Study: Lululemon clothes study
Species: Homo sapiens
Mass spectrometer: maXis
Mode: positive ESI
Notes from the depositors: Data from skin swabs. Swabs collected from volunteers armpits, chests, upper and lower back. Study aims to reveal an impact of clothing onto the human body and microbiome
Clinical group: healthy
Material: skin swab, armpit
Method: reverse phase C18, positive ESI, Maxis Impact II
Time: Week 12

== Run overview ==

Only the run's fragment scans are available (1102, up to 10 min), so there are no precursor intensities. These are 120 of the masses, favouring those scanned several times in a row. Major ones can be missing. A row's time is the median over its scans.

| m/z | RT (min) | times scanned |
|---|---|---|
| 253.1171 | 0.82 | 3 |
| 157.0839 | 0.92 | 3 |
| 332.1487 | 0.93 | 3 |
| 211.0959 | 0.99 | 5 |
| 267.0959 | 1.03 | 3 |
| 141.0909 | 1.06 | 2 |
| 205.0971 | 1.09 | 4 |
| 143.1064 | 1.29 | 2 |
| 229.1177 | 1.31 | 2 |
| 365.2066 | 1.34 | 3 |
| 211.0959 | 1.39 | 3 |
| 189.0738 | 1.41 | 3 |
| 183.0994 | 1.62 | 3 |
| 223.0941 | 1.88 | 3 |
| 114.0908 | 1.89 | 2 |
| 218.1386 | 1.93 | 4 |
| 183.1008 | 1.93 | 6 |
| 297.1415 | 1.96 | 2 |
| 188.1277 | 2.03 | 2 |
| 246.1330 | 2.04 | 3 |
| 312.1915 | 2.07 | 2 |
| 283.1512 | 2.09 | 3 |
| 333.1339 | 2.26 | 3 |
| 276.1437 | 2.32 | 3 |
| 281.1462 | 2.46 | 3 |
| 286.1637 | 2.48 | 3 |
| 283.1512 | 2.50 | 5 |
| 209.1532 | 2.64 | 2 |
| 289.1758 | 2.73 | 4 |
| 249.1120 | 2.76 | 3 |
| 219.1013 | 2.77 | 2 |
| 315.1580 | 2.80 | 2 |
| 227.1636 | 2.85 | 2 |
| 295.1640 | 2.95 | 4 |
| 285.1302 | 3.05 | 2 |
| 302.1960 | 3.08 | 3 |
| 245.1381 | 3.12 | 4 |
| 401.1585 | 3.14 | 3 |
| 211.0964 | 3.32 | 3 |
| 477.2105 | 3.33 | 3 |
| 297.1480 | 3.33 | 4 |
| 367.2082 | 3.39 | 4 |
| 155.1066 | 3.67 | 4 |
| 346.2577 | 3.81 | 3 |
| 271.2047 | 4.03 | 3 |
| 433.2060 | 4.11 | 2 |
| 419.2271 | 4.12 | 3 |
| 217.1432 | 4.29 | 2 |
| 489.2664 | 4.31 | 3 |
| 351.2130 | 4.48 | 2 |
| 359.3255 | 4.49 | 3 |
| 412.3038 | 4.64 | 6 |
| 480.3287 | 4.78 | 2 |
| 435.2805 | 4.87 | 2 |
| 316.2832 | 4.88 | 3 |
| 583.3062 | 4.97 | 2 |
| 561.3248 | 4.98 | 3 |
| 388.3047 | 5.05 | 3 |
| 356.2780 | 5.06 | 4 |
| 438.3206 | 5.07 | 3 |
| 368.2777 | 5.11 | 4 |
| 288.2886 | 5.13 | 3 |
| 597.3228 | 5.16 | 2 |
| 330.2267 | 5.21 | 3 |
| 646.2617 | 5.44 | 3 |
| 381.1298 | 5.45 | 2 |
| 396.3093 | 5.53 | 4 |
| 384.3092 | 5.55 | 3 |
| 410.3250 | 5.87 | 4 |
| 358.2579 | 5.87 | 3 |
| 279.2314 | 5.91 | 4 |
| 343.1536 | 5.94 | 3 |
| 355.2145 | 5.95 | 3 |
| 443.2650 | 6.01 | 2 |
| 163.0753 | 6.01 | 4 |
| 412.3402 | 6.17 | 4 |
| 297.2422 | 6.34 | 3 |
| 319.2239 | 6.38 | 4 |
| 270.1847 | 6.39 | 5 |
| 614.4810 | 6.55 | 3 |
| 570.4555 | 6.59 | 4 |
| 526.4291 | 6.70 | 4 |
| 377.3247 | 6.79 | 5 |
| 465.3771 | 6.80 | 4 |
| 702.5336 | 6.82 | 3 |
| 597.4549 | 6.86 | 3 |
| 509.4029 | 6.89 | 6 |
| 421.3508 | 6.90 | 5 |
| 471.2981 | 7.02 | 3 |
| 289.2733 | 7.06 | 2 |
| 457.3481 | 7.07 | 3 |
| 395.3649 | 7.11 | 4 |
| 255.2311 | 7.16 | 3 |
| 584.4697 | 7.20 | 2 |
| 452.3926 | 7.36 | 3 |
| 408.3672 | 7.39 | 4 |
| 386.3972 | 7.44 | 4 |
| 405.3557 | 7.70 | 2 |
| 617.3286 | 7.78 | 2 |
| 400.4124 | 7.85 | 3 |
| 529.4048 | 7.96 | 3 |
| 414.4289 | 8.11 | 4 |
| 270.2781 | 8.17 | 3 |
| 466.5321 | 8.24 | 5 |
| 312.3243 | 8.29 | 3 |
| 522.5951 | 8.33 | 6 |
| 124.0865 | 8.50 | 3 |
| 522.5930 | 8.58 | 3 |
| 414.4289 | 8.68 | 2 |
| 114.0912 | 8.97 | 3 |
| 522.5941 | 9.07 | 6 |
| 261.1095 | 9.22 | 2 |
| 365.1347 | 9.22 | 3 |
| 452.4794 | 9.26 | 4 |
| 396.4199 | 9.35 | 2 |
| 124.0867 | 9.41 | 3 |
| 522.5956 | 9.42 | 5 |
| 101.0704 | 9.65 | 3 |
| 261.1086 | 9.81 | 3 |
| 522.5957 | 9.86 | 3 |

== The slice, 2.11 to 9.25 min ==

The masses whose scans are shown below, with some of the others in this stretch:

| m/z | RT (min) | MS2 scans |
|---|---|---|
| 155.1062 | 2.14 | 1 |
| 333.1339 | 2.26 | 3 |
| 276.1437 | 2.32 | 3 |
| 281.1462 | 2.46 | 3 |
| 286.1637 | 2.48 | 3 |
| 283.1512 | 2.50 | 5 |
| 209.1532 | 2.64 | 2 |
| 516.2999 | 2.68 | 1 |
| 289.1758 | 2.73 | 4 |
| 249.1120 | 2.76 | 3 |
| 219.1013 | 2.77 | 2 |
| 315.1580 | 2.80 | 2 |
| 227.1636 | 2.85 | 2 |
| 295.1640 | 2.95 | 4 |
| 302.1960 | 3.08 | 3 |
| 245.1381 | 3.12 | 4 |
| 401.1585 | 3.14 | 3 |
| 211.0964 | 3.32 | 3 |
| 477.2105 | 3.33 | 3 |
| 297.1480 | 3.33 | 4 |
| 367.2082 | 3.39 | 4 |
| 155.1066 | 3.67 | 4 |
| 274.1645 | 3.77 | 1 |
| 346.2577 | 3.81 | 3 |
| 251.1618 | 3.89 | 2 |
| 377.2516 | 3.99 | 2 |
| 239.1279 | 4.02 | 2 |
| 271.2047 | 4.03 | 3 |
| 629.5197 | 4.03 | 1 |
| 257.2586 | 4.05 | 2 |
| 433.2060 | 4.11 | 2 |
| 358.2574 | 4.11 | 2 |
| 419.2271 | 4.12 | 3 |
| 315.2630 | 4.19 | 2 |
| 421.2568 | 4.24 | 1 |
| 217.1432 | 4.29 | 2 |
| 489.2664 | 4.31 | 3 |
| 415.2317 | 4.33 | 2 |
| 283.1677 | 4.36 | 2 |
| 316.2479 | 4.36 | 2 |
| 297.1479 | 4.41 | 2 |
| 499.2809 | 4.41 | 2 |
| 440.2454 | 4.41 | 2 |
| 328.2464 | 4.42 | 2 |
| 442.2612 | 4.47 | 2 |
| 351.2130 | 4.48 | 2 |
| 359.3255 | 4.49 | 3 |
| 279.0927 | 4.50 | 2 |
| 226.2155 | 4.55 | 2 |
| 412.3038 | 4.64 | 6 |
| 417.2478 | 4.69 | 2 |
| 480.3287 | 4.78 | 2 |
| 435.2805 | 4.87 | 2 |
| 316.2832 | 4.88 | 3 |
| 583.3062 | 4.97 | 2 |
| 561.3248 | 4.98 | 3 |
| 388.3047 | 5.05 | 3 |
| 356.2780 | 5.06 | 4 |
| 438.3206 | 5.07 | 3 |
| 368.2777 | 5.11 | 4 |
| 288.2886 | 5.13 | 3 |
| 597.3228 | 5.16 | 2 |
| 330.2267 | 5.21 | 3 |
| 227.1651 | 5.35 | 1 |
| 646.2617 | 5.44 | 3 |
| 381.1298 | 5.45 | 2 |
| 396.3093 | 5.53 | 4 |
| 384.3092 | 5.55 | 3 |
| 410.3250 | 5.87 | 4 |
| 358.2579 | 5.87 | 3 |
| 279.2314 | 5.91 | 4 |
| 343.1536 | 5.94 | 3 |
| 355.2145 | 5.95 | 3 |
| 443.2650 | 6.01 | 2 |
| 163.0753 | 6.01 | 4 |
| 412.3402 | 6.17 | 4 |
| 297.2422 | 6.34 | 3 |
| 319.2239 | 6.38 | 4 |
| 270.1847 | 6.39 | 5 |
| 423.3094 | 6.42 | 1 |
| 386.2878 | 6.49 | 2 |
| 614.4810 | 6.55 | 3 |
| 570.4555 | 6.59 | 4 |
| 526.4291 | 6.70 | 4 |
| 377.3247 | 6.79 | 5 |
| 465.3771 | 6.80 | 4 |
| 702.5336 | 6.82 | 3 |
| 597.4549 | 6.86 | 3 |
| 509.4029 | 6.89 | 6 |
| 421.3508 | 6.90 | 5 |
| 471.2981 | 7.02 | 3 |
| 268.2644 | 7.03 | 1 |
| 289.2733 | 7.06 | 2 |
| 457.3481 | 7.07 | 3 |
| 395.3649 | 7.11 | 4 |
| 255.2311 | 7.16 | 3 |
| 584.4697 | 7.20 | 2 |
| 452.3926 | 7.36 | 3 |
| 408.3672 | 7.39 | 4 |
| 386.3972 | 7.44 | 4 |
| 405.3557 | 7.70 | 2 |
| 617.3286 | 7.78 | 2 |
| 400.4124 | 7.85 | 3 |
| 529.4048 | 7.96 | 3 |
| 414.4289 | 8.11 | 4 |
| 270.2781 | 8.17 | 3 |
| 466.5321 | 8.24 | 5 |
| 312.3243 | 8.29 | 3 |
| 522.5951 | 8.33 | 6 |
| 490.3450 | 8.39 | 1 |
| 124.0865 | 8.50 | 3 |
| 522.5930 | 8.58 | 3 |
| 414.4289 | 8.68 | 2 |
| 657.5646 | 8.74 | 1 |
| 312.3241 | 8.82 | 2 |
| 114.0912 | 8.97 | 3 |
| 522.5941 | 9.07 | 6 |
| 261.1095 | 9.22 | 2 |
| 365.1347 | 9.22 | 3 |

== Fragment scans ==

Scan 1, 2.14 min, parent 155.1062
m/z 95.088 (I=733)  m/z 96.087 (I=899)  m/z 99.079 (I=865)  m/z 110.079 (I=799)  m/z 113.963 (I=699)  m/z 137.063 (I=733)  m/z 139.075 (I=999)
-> Assigned product ions: 139.075 C8H11O2+, 99.079 C6H11O+. Likely formula C9H14O2 ([M+H]+, ion C9H15O2+).

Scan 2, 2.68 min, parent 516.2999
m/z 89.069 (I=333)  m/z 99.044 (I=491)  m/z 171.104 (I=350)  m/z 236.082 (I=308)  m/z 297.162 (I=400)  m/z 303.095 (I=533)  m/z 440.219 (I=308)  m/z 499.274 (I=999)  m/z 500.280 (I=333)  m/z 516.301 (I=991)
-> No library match. No confident formula. Precursor loses NH3 to 499.274.

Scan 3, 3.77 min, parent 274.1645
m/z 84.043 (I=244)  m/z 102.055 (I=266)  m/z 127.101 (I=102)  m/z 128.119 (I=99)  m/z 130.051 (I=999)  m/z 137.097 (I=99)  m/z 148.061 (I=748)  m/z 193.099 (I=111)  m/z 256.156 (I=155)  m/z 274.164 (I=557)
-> Fragment formulas: 148.061 C5H10NO4+, 130.051 C5H8NO3+. Tentatively Glu-C8:0, CCCCCCCC(=O)NC(CCC(=O)O)C(=O)O or a related isomer (C13H23NO5, [M+H]+). Confidence 0.58. Likely class: Carboxylic acids and derivatives.
Possible structures for C13H23NO5 [M+H]+ (probability): Glu-C8:0, CCCCCCCC(=O)NC(CCC(=O)O)C(=O)O: 31%; 2-(4-methylheptanoylamino)pentanedioic acid, CCCC(C)CCC(=O)NC(CCC(=O)O)C(=O)O: 12%; 2-(2-ethylhexanoylamino)pentanedioic acid, CCCCC(CC)C(=O)NC(CCC(=O)O)C(=O)O: 7%; none of these: 50%

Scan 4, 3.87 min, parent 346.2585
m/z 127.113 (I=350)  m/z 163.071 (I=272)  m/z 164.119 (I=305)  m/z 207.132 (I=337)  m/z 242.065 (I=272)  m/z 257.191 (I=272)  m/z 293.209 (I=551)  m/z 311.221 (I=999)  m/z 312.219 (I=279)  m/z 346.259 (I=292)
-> Assigned product ions: 312.219 C17H30NO4+, 311.221 C18H31O4+, 293.209 C18H29O3+, 127.113 C8H15O+. Tentative composition C18H36NO5+.

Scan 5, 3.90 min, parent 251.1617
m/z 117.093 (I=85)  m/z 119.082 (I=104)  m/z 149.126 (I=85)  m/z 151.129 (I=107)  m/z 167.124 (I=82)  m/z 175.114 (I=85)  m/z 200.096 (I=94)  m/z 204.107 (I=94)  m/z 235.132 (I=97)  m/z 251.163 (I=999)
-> Tentative composition C15H23O3+. This scan alone may not settle the call.

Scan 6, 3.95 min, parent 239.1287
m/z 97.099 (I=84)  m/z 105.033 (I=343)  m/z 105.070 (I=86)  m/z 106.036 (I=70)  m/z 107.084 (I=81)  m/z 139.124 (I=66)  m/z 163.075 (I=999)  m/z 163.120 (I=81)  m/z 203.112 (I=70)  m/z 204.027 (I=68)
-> Likely formula C13H18O4 ([M+H]+, ion C13H19O4+). This scan alone may not settle the call. Confidence 0.93.
Possible structures for C13H18O4 [M+H]+ (probability): 1-(2-hydroxypropoxy)propan-2-yl benzoate, CC(O)COCC(C)OC(=O)c1ccccc1: 17%; 1-(1-hydroxypropan-2-yloxy)propan-2-yl benzoate, CC(CO)OCC(C)OC(=O)c1ccccc1: 8%; 2-(2-hydroxypropoxy)propyl benzoate, CC(O)COC(C)COC(=O)c1ccccc1: 8%; 3-(3-hydroxypropoxy)propyl benzoate, O=C(OCCCOCCCO)c1ccccc1: 5%; 2-(1-hydroxypropan-2-yloxy)propyl benzoate, CC(CO)OC(C)COC(=O)c1ccccc1: 4%; none of these: 58%

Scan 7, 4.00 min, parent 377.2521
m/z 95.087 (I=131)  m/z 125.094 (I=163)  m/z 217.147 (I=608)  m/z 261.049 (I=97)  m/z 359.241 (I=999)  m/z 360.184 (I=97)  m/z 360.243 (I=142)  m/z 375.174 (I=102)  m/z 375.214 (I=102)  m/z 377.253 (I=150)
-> Tentative composition C19H37O7+.

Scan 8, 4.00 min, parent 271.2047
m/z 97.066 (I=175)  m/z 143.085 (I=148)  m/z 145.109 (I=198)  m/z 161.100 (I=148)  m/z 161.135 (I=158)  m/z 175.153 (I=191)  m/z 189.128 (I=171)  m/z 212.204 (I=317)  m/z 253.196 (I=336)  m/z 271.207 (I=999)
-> Fragment formulas: 253.196 C19H25+, 189.128 C13H17O+, 143.085 C11H11+, 97.066 C6H9O+. Tentative composition C19H27O+.

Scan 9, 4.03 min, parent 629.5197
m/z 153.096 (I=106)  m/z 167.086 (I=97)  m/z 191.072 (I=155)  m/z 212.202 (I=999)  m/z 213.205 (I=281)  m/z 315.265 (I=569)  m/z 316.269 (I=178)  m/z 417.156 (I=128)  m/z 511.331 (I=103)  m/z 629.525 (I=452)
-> Tentative composition C34H69N4O6+. Another ion of the same compound would help confirm this. Confidence 0.77.

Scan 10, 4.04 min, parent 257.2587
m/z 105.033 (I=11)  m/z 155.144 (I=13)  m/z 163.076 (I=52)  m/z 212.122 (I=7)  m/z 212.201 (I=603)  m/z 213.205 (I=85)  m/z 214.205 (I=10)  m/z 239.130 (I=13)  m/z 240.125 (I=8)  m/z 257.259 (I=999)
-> Likely N-[3-(dimethylamino)propyl]decanamide, CCCCCCCCCC(=O)NCCCN(C)C (C15H32N2O, [M+H]+). Confidence 0.70.
Possible structures for C15H32N2O [M+H]+ (probability): N-[3-(dimethylamino)propyl]decanamide, CCCCCCCCCC(=O)NCCCN(C)C: 70%; none of these: 30%

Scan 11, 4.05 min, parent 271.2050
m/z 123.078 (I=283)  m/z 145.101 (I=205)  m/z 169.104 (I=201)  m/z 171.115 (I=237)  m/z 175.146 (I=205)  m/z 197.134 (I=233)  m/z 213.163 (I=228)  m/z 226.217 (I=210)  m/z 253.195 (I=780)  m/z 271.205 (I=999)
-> Composition C19H27O+; not identified further. Much of the strong signal is not assigned to this ion.

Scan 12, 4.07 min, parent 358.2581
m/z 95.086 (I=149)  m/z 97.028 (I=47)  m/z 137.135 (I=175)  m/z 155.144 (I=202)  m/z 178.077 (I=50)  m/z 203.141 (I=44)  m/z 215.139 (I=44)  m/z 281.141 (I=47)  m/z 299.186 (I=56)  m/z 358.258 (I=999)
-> Tentative composition C19H36NO5+. This scan alone may not settle the call.

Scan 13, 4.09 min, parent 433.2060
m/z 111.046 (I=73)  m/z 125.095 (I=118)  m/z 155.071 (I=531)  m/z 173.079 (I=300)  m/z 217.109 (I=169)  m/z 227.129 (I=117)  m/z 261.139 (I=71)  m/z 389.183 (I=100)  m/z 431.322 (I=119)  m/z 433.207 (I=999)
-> [M+H]+ of C20H32O10; best candidate, uncertain: 1,4,7,14,17,20-hexaoxacyclohexacosane-8,13,21,26-tetrone, O=C1CCCCC(=O)OCCOCCOC(=O)CCCCC(=O)OCCOCCO1. This scan alone may not settle the call. Confidence 0.61.
Possible structures for C20H32O10 [M+H]+ (probability): 1,4,7,14,17,20-hexaoxacyclohexacosane-8,13,21,26-tetrone, O=C1CCCCC(=O)OCCOCCOC(=O)CCCCC(=O)OCCOCCO1: 61%; none of these: 39%

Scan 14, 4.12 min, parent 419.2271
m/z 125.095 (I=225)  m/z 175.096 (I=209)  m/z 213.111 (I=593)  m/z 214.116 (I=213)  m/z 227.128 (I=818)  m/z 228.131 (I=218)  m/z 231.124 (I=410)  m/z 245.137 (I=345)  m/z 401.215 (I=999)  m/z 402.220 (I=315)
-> Assigned product ions: 401.215 C20H33O8+, 227.128 C12H19O4+. Tentative composition C20H35O9+.

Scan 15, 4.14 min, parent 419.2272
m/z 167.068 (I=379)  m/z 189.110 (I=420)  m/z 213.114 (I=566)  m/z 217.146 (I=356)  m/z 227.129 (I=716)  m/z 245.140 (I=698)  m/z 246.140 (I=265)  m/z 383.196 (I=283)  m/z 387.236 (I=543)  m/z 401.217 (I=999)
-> Tentative composition C20H35O9+. This scan alone may not settle the call.

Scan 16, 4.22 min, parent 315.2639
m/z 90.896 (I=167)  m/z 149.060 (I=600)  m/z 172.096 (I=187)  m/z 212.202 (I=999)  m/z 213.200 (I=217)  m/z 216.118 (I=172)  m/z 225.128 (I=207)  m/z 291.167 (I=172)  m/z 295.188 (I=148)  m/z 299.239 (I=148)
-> Composition C17H35N2O3+; not identified further. This scan alone may not settle the call. Much of the strong signal is not assigned to this ion.

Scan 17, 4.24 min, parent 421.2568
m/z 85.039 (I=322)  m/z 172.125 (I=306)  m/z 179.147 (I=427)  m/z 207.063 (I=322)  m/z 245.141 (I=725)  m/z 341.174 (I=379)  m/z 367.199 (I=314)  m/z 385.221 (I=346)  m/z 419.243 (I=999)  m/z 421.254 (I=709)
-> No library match. No confident formula. By mass alone: 85.039 C3H5N2O+.

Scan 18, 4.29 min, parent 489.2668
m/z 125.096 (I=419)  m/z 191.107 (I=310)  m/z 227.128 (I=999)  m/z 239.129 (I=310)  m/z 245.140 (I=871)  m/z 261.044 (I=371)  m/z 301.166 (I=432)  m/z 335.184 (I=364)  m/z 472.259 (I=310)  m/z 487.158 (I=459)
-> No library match. No confident formula.

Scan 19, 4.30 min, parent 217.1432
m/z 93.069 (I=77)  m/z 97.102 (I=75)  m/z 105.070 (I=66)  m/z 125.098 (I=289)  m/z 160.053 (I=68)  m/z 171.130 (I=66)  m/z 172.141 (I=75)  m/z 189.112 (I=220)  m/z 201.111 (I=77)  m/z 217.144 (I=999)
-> Peaks explained: 201.111 C10H17O4+, 189.112 C9H17O4+, 97.102 C7H13+, 93.069 C7H9+. Likely formula C11H20O4 ([M+H]+, ion C11H21O4+).

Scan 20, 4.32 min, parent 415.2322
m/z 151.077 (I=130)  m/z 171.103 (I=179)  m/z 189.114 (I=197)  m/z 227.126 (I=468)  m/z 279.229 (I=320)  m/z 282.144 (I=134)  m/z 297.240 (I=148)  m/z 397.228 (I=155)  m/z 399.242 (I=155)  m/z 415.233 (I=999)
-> Composition C21H35O8+; not identified further. This scan alone may not settle the call.

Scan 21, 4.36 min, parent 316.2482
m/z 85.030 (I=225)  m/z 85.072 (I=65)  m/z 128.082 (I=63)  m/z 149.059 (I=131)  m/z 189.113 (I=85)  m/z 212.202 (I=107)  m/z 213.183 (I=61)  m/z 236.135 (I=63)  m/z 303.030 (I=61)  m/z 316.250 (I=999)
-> Assigned product ions: 149.059 C9H9O2+, 85.030 C4H5O2+. Tentative composition C17H34NO4+.

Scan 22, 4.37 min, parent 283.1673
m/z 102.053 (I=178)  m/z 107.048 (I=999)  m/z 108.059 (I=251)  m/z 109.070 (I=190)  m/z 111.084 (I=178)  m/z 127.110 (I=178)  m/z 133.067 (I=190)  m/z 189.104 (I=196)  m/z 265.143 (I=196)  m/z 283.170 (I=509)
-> Tentative composition C19H23O2+. This scan alone may not settle the call. Much of the strong signal is not assigned to this ion.

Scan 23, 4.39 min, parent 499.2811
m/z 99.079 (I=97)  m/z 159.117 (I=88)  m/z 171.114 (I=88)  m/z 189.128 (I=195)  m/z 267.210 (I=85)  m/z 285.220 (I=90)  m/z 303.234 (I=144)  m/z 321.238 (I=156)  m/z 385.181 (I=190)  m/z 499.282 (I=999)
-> Likely formula C25H42N2O6S ([M+H]+, ion C25H43N2O6S+). This scan alone may not settle the call. Confidence 0.79.
Possible structures for C25H42N2O6S [M+H]+ (probability): CCCCCC(O)C(C=CC=CC=CCCCCCCC(=O)O)SCC(N)C(=O)NCC(=O)O (in silico): 7%; Leukotriene D-3, CCCCCCCCC=CC=CC=CC(SCC(N)C(=O)NCC(=O)O)C(O)CCCC(=O)O: 4%; none of these: 89%

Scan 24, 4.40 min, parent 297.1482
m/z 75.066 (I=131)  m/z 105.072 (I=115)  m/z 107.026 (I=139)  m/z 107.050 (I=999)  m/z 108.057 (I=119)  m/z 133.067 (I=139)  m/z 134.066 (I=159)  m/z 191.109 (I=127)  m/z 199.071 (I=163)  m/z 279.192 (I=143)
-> Fragments: 191.109 C12H15O2+, 107.050 C7H7O+. Likely formula C19H20O3 ([M+H]+, ion C19H21O3+). Much of the strong signal is not assigned to this ion.

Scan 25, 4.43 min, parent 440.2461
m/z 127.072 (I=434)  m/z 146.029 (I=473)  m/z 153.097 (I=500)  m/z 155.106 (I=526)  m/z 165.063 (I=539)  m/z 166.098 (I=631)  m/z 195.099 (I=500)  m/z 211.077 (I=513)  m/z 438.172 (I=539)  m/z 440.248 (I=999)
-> Tentative composition C23H38NO5S+. This scan alone may not settle the call. Confidence 0.80.
Possible structures for C23H37NO5S [M+H]+ (probability): 14,15-LTE4 (LMFA03020033), CCCCCC(O)C(C=CC=CC=CCC=CCCCC(=O)O)SCC(N)C(=O)O: 22%; none of these: 78%

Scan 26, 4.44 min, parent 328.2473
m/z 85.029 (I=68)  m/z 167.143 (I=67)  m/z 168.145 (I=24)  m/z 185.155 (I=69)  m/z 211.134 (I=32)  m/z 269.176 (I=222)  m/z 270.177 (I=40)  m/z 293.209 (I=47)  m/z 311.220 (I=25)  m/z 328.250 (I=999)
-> Likely formula C18H33NO4 ([M+H]+, ion C18H34NO4+). Confidence 0.80.

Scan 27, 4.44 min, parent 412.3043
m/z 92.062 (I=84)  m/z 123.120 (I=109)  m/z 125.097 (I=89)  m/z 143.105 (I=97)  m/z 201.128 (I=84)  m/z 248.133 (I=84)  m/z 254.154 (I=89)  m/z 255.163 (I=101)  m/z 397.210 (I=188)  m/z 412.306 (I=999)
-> Tentative composition C23H42NO5+. This scan alone may not settle the call.

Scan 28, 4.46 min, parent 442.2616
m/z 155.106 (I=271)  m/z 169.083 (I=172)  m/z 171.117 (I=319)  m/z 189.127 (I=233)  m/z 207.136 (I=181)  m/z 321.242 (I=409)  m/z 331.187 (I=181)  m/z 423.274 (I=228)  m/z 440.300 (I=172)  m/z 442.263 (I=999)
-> Likely formula C23H39NO5S ([M+H]+, ion C23H40NO5S+). This scan alone may not settle the call. Confidence 0.79.

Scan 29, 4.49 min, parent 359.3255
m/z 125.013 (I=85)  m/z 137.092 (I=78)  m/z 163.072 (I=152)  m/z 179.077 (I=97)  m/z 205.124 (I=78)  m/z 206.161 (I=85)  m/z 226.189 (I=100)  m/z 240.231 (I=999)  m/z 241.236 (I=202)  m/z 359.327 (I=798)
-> Tentatively CCCCCCCCCCCC(=O)NCCC[N+](C)(C)CC(O)CO or a related isomer (C20H43N2O3, [M]+). This scan alone may not settle the call. Confidence 0.69.

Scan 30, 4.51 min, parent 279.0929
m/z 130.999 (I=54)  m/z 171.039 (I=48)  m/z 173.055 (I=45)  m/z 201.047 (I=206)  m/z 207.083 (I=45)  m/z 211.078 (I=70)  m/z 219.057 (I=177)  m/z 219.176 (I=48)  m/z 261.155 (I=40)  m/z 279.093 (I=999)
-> [M+H]+ of C18H15OP; best candidate, uncertain: Triphenylphosphine oxide, O=P(c1ccccc1)(c1ccccc1)c1ccccc1.

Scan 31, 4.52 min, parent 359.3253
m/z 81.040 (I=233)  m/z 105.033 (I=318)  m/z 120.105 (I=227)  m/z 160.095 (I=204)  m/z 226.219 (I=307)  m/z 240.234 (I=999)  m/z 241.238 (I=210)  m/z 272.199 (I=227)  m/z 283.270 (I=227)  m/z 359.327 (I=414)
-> Composition C20H43N2O3+; not identified further. This scan alone may not settle the call.

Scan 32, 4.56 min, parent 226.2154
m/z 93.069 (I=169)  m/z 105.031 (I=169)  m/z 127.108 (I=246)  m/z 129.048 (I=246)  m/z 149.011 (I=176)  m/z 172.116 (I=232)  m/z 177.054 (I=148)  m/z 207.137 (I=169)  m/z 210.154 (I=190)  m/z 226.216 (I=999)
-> Tentative composition C14H28NO+. Possibly formed in the source.

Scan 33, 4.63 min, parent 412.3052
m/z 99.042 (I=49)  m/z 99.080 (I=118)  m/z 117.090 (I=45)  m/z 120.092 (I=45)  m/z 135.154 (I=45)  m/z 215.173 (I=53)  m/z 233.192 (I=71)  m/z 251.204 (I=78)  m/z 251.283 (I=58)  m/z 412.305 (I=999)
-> Tentative composition C23H42NO5+. This scan alone may not settle the call.

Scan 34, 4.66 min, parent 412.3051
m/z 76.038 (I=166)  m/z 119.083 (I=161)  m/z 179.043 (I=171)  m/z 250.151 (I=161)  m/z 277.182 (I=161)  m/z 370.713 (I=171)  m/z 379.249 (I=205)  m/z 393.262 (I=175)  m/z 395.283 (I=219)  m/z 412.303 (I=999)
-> Tentative composition C23H42NO5+. This scan alone may not settle the call. Much of the strong signal is not assigned to this ion.

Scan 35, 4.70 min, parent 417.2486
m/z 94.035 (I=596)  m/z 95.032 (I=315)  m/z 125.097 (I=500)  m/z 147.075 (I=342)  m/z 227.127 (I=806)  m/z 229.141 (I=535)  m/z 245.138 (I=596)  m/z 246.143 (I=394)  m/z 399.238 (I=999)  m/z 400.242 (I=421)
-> Tentative composition C21H37O8+. This scan alone may not settle the call.

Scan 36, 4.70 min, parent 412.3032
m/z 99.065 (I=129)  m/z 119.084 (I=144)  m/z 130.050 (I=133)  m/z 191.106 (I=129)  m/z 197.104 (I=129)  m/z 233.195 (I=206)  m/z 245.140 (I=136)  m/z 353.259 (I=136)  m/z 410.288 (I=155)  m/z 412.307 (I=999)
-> Tentative composition C23H42NO5+. This scan alone may not settle the call.

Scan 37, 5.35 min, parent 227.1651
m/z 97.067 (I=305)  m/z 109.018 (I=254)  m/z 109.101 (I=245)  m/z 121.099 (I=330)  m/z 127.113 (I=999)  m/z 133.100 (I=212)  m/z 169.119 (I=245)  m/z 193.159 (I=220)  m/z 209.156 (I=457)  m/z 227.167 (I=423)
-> Tentative composition C13H23O3+. This scan alone may not settle the call. Confidence 0.75.
Possible structures for C13H22O3 [M+H]+ (probability): Methyl dihydrojasmonate, CCCCCC1C(=O)CCC1CC(=O)OC: 15%; methyl 2-[2-(3-methylbutyl)-3-oxocyclopentyl]acetate, COC(=O)CC1CCC(=O)C1CCC(C)C: 4%; CCCCC1OC2CC(CC(=O)OC)C1C2: 3%; none of these: 78%

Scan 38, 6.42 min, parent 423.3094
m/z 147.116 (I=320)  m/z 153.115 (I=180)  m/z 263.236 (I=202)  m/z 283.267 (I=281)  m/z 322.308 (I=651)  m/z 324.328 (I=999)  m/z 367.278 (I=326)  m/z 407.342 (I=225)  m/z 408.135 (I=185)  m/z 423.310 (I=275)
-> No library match. No confident formula.

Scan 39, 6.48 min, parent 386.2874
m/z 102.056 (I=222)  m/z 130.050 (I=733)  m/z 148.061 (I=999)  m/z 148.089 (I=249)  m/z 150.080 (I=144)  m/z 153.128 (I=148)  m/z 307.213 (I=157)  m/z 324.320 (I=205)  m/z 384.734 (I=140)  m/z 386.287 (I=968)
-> Assigned product ions: 148.061 C5H10NO4+, 130.050 C5H8NO3+, 102.056 C4H8NO2+. Tentatively N-Palmitoyl glutamic acid, CCCCCCCCCCCCCCCC(=O)NC(CCC(=O)O)C(=O)O or a related isomer (C21H39NO5, [M+H]+). Confidence 0.58. Likely class: Carboxylic acids and derivatives.
Possible structures for C21H39NO5 [M+H]+ (probability): N-Palmitoyl glutamic acid, CCCCCCCCCCCCCCCC(=O)NC(CCC(=O)O)C(=O)O: 31%; none of these: 69%

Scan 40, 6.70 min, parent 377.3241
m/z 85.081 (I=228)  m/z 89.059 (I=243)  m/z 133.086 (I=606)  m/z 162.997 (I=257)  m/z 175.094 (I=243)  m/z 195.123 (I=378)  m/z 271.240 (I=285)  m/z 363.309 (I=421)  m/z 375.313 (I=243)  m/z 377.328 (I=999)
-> Tentative composition C21H45O5+. This scan alone may not settle the call.

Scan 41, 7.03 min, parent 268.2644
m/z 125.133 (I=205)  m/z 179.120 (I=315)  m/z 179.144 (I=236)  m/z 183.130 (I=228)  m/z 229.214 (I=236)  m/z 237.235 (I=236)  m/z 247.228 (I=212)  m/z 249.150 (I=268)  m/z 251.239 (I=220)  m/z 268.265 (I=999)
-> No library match. No confident formula. Precursor loses NH3 to 251.239. By mass alone: 125.133 C9H17+.

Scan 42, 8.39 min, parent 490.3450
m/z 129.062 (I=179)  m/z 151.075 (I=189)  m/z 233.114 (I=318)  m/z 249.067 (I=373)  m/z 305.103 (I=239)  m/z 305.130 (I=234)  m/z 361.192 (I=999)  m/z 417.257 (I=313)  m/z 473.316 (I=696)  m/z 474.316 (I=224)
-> Tentative composition C29H49NO3P+. Another ion of the same compound would help confirm this.

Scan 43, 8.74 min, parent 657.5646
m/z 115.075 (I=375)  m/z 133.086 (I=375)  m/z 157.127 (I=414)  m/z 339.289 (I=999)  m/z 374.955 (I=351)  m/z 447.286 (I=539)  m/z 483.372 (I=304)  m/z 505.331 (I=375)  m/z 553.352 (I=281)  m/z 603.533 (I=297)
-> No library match. No confident formula. Precursor loses 3 H2O to 603.533.

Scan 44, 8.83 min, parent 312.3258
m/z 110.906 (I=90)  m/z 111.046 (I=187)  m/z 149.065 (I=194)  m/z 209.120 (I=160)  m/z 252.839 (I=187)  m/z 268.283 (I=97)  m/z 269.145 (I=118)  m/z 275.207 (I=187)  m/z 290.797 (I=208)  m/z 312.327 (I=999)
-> Tentative composition C20H42NO+. The call may need more than this one scan. Much of the strong signal is not assigned to this ion.

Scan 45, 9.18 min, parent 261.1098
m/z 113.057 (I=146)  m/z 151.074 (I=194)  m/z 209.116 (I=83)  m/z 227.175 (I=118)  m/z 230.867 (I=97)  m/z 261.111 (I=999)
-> Tentative composition C13H18NaO4+. Confidence 0.52.
Possible structures for C13H18O4 [M+Na]+ (probability): 5-(3,4-dimethoxyphenyl)pentanoic acid, COc1ccc(CCCCC(=O)O)cc1OC: 28%; none of these: 72%

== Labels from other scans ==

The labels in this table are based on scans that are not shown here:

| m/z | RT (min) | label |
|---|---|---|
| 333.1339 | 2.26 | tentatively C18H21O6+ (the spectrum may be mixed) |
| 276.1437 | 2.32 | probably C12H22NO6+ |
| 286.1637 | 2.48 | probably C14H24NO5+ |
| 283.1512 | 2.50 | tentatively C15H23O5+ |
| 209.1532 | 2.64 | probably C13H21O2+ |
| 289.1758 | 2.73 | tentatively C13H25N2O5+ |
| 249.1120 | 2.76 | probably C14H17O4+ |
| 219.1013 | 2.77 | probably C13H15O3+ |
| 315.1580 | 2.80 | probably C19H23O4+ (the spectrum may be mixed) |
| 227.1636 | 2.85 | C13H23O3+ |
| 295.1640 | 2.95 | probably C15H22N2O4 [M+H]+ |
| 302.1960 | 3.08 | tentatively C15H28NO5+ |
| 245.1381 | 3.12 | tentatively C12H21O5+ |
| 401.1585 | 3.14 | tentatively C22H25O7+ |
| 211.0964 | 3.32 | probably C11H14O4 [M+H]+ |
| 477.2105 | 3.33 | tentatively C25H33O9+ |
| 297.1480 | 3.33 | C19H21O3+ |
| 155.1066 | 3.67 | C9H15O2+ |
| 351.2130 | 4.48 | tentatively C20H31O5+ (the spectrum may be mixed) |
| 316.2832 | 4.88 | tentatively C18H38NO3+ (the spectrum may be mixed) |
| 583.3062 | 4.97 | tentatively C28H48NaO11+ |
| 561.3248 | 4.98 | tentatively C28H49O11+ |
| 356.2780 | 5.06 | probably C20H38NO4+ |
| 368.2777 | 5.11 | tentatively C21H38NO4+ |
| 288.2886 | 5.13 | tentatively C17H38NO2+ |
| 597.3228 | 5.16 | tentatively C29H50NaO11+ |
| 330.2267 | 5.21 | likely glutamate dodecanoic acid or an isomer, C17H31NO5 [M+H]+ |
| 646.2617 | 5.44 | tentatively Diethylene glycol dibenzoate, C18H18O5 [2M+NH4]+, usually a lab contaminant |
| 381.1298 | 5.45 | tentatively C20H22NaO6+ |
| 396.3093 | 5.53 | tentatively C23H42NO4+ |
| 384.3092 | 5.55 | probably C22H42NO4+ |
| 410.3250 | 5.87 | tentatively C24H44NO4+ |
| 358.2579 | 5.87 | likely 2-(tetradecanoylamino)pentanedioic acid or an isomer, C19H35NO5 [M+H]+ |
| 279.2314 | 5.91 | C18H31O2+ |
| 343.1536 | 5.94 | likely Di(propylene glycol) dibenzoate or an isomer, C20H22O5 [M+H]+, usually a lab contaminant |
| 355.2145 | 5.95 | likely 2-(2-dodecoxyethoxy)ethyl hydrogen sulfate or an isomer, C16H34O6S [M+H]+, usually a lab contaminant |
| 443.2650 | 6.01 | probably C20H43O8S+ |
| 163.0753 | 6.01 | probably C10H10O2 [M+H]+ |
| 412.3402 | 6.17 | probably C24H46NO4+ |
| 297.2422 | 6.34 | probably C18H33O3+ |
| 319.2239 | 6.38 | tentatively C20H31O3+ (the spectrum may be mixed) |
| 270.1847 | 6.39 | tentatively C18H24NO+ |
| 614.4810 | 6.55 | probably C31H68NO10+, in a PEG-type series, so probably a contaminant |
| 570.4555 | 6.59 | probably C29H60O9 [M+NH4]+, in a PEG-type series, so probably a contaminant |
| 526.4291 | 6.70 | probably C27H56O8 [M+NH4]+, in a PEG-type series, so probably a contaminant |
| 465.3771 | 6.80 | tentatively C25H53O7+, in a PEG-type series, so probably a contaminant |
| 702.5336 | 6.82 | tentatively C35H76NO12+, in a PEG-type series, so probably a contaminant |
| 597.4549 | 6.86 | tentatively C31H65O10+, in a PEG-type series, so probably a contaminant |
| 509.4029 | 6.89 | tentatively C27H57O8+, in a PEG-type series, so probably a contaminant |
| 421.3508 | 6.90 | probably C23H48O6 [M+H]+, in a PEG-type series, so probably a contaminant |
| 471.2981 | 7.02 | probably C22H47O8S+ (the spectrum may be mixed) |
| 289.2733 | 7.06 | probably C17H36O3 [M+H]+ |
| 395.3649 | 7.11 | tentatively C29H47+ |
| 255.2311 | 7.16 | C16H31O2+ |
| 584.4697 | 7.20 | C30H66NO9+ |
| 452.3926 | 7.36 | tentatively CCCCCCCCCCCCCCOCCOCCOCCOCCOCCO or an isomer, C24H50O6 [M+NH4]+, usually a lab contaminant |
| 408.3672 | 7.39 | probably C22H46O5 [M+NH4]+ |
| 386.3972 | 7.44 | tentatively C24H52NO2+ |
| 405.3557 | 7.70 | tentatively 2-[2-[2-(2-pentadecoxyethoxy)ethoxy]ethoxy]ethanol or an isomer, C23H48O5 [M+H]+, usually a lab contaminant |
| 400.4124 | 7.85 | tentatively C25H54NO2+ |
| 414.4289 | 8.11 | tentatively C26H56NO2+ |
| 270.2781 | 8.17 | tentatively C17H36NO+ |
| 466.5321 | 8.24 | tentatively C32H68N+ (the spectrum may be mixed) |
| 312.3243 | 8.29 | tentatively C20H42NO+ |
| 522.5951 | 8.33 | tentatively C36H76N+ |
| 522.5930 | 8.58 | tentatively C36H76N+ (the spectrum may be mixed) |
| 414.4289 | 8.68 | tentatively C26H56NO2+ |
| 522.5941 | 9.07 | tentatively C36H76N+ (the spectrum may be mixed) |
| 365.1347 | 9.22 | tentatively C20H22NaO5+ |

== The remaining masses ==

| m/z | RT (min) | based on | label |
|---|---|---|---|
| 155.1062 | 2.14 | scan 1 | probably C9H14O2 [M+H]+ |
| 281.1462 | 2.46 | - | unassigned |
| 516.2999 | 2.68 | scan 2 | unassigned |
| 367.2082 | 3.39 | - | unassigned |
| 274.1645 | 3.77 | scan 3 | tentatively Glu-C8:0 or an isomer, C13H23NO5 [M+H]+ |
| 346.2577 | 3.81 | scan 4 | tentatively C18H36NO5+ |
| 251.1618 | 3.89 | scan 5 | tentatively C15H23O3+ |
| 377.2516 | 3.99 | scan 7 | tentatively C19H37O7+ |
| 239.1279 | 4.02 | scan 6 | probably C13H18O4 [M+H]+ |
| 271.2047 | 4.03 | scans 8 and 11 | tentatively C19H27O+ |
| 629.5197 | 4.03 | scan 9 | tentatively C34H69N4O6+ |
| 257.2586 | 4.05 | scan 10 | likely N-[3-(dimethylamino)propyl]decanamide, C15H32N2O [M+H]+, usually a lab contaminant |
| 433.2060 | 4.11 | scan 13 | tentatively 1,4,7,14,17,20-hexaoxacyclohexacosane-8,13,21,26-tetrone, C20H32O10 [M+H]+, usually a lab contaminant |
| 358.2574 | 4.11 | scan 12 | tentatively C19H36NO5+ |
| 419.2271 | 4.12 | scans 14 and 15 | tentatively C20H35O9+ |
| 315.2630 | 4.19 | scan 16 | probably C17H35N2O3+ (the spectrum may be mixed) |
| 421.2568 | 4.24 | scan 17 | unassigned |
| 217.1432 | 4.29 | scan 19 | probably C11H20O4 [M+H]+ |
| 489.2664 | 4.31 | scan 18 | unassigned |
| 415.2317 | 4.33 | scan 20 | probably C21H35O8+ |
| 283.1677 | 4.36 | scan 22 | tentatively C19H23O2+ (the spectrum may be mixed) |
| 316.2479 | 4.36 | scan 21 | tentatively C17H34NO4+ |
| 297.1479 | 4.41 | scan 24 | probably C19H20O3 [M+H]+ (the spectrum may be mixed) |
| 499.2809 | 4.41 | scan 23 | probably C25H42N2O6S [M+H]+ |
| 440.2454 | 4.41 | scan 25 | tentatively C23H38NO5S+ |
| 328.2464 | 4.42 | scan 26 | probably C18H33NO4 [M+H]+ |
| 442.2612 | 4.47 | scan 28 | probably C23H39NO5S [M+H]+ |
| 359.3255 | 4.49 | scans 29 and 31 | tentatively CCCCCCCCCCCC(=O)NCCC[N+](C)(C)CC(O)CO or an isomer, C20H43N2O3 [M]+, usually a lab contaminant |
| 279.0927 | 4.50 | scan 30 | tentatively Triphenylphosphine oxide, C18H15OP [M+H]+, usually a lab contaminant |
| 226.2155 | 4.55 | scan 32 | tentatively C14H28NO+ |
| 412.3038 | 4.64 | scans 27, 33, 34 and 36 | tentatively C23H42NO5+ |
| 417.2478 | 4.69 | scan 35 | tentatively C21H37O8+ |
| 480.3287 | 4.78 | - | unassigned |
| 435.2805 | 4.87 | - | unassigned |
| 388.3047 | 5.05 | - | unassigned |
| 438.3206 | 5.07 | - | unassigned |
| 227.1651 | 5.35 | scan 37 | tentatively C13H23O3+ |
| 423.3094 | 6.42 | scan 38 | unassigned |
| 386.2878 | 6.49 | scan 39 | tentatively N-Palmitoyl glutamic acid or an isomer, C21H39NO5 [M+H]+ |
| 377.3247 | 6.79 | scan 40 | tentatively C21H45O5+, in a PEG-type series, so probably a contaminant |
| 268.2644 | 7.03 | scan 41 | unassigned |
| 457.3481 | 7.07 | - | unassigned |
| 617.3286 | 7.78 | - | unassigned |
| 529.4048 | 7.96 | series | probably a PEG-type polymer or detergent, one of a series with steps of C2H4O |
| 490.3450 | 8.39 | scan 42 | tentatively C29H49NO3P+ |
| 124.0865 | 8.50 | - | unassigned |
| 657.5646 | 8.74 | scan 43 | unassigned |
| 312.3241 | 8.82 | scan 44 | tentatively C20H42NO+ (the spectrum may be mixed) |
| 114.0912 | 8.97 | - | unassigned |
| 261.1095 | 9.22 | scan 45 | tentatively C13H18NaO4+ |